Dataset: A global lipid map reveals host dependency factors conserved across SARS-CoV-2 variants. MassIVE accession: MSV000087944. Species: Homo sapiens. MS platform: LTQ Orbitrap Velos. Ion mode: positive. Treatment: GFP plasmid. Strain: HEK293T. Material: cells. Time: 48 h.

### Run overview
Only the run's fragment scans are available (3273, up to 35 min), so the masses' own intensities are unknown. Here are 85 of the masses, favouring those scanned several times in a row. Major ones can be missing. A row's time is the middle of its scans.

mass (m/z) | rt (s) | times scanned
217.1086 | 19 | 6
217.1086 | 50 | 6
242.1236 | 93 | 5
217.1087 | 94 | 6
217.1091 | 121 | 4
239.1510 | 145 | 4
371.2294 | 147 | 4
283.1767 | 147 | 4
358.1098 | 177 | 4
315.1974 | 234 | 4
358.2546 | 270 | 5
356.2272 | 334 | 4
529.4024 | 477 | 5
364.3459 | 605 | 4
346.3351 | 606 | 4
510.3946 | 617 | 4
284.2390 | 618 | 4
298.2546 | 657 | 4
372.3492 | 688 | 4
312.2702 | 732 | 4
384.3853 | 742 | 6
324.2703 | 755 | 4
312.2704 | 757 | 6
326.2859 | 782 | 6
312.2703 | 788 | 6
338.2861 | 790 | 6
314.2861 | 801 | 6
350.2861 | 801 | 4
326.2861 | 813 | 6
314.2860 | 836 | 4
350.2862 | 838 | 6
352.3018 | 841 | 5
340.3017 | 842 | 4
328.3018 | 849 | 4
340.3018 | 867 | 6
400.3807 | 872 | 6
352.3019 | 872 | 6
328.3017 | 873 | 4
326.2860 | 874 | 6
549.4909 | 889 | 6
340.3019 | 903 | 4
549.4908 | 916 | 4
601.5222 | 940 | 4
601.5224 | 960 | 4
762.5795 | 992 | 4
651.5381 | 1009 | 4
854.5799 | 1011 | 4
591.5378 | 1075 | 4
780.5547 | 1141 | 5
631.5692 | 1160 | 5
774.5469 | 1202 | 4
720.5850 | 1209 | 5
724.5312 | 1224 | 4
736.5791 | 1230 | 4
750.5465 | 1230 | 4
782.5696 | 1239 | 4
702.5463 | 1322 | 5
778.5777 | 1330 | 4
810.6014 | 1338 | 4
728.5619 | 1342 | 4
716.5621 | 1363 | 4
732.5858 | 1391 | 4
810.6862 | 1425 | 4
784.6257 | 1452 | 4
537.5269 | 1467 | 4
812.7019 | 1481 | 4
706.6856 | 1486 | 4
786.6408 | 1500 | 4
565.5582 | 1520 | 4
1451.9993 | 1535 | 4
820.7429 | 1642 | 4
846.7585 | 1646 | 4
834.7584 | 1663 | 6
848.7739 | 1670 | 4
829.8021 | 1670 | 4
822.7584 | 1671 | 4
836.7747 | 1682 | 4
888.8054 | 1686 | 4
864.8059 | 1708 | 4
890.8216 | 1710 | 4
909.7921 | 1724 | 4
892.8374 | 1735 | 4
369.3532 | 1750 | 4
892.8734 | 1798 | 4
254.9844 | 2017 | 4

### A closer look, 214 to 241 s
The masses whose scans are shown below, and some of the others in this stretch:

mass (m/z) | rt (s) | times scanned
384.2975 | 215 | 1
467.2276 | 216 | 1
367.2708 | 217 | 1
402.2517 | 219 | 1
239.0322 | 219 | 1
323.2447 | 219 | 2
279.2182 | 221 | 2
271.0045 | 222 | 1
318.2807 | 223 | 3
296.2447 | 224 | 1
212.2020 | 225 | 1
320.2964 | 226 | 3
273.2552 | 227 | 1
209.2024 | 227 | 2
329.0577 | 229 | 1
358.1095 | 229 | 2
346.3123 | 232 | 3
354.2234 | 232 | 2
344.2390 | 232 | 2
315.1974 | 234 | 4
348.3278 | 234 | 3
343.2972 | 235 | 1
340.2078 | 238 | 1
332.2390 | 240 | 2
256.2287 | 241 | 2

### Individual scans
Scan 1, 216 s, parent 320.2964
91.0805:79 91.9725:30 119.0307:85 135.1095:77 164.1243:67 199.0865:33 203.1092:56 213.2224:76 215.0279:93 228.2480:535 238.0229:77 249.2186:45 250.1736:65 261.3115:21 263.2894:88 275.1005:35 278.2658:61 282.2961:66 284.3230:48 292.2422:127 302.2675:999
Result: Best ion formula, uncertain: C21H38NO+. Much of the strong signal is not assigned to this ion.

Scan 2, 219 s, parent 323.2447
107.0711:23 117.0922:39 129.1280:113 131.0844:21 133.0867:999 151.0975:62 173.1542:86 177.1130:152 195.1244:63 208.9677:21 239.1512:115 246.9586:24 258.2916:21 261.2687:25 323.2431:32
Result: Likely formula C16H34O6 ([M+H]+, ion C16H35O6+). Confidence 0.99. Class: Organooxygen compounds.

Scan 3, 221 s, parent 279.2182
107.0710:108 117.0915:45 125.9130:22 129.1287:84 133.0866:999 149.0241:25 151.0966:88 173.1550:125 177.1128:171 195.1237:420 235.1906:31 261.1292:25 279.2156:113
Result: Likely formula C14H30O5 ([M+H]+, ion C14H31O5+). Confidence 0.97. Class: Organooxygen compounds.
Chance of each structure for C14H30O5 [M+H]+:
- 2-[2-[2-(2-hexoxyethoxy)ethoxy]ethoxy]ethanol, CCCCCCOCCOCCOCCOCCO (in silico), p=0.13
- 2-[2-[2-[2-(3-methylpentoxy)ethoxy]ethoxy]ethoxy]ethanol, CCC(C)CCOCCOCCOCCOCCO, p=0.06
- 2-[2-[2-[2-(4-methylpentoxy)ethoxy]ethoxy]ethoxy]ethanol, CC(C)CCCOCCOCCOCCOCCO, p=0.03
- none of these, p=0.78

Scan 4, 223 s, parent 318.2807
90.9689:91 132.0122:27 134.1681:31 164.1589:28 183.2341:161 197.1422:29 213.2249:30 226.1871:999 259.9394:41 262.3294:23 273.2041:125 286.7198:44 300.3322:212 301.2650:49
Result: Best ion formula, uncertain: C21H36NO+. Much of the strong signal is not assigned to this ion.

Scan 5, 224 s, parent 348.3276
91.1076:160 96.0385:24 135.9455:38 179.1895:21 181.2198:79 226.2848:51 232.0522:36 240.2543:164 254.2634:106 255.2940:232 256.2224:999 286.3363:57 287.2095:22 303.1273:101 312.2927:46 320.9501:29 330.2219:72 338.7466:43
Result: Best ion formula, uncertain: C23H42NO+. A better scan would help confirm this. Much of the strong signal is not assigned to this ion.

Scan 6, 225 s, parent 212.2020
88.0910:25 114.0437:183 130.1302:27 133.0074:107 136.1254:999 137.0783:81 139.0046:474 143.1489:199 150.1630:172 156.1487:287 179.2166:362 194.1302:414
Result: Ion formula C13H26NO+; adduct and structure open. Much of the strong signal is not assigned to this ion.

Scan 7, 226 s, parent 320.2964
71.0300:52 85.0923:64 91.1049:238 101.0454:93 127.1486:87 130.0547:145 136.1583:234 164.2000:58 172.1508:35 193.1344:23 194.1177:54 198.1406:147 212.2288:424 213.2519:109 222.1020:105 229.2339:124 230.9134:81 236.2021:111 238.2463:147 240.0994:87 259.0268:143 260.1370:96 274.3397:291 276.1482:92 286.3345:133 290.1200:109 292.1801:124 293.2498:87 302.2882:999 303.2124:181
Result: Best ion formula, uncertain: C21H38NO+. Much of the strong signal is not assigned to this ion.

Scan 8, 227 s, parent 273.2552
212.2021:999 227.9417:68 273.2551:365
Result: Best ion formula, uncertain: C15H33N2O2+. Confidence 0.79.

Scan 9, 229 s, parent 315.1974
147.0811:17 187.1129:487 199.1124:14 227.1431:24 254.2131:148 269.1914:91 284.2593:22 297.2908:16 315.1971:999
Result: [M+H]+ of C20H26O3, probably CC(C)c1ccc2c(c1)C(=O)CC1C(C)(C(=O)O)CCCC21C. Confidence 0.71. Class: Prenol lipids.
Chance of each structure for C20H26O3 [M+H]+:
- CC(C)c1ccc2c(c1)C(=O)CC1C(C)(C(=O)O)CCCC21C, p=0.71
- CC(C)c1ccc2c(c1)CC(=O)C1C(C)(C(=O)O)CCCC21C, p=0.06
- CC(C)c1ccc2c(c1)C(=O)CC1C(C)(OC=O)CCCC21C, p=0.04
- CC(C)c1ccc2c(c1)C(=O)CC1(C)C(C(=O)O)CCCC21C, p=0.03
- none of these, p=0.16

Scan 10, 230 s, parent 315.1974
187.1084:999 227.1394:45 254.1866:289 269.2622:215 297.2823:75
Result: Likely formula C20H26O3 ([M+H]+, ion C20H27O3+). Much of the strong signal is not assigned to this ion.

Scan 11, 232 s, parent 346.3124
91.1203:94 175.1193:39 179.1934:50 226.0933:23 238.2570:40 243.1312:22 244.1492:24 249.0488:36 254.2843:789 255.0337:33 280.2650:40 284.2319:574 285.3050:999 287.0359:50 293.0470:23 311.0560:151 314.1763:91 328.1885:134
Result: Best ion formula, uncertain: C23H40NO+.

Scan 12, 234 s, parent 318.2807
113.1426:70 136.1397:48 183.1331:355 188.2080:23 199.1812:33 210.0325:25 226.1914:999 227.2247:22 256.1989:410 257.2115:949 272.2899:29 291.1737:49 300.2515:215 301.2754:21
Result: Best ion formula, uncertain: C21H36NO+. Much of the strong signal is not assigned to this ion.

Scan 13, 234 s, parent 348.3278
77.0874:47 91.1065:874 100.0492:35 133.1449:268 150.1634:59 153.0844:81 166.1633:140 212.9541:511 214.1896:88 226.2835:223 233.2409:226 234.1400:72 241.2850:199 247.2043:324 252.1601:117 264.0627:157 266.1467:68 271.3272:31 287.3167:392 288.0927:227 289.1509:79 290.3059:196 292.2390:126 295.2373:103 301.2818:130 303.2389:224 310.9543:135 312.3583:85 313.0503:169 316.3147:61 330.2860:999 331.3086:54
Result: Best ion formula, uncertain: C23H42NO+. A better scan would help confirm this. Much of the strong signal is not assigned to this ion.

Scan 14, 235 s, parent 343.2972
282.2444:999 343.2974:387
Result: Best ion formula, uncertain: C19H39N2O3+. Confidence 0.75.

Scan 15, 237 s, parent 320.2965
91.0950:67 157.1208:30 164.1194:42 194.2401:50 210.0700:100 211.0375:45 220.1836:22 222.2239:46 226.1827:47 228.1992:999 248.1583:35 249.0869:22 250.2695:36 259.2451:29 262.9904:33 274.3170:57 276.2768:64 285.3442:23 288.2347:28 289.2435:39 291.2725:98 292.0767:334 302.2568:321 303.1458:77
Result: Best ion formula, uncertain: C21H38NO+. A better scan would help confirm this. Much of the strong signal is not assigned to this ion.

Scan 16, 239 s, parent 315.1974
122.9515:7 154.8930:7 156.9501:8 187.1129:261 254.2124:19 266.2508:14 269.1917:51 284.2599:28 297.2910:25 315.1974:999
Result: [M+H]+ of C20H26O3; best candidate, uncertain: CC(C)c1ccc2c(c1)C(=O)CC1C(C)(C(=O)O)CCCC21C. A better scan would help confirm this. Confidence 0.53.
Chance of each structure for C20H26O3 [M+H]+:
- CC(C)c1ccc2c(c1)C(=O)CC1C(C)(C(=O)O)CCCC21C, p=0.53
- CCc1c(C)ccc2c1C(=O)CC1C(C)(C(=O)O)CCCC21C, p=0.03
- none of these, p=0.44

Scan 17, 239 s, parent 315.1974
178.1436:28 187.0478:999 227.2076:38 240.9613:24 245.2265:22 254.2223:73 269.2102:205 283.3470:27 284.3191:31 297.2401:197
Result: Ion formula C20H27O3+; adduct and structure open. A better scan would help confirm this. Much of the strong signal is not assigned to this ion.

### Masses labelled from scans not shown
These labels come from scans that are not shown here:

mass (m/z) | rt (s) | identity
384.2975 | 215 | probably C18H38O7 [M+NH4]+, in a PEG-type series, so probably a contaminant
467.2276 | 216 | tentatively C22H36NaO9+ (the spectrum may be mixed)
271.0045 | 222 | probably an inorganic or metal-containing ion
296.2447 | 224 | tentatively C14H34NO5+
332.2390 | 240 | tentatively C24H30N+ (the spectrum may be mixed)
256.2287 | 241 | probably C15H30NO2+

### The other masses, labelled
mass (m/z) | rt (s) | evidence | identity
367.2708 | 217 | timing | probably [M+H]+ of the molecule that gives 384.2975 (C18H38O7), in a PEG-type series, so probably a contaminant
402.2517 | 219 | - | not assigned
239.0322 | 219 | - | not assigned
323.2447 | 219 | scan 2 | probably C16H34O6 [M+H]+
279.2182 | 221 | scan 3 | probably C14H30O5 [M+H]+
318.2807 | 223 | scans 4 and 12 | tentatively C21H36NO+ (the spectrum may be mixed)
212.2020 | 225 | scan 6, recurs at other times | probably C13H26NO+ (the spectrum may be mixed) (perhaps background, or a peak's tail)
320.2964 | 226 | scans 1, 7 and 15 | tentatively C21H38NO+ (the spectrum may be mixed)
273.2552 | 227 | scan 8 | tentatively C15H33N2O2+
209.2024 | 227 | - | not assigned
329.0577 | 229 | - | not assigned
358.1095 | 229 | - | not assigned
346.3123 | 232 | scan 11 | tentatively C23H40NO+
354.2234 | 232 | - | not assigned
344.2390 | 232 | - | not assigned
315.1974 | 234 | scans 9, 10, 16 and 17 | likely CC(C)c1ccc2c(c1)C(=O)CC1C(C)(C(=O)O)CCCC21C, C20H26O3 [M+H]+
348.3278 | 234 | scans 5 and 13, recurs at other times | tentatively C23H42NO+ (the spectrum may be mixed) (perhaps background, or a peak's tail)
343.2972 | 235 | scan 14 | tentatively C19H39N2O3+
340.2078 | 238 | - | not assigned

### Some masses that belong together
- At 215 s, 2 masses probably come from one molecule, C18H38O7, in a PEG-type series, so probably a contaminant: 384.2975 [M+NH4]+ and 367.2708 [M+H]+.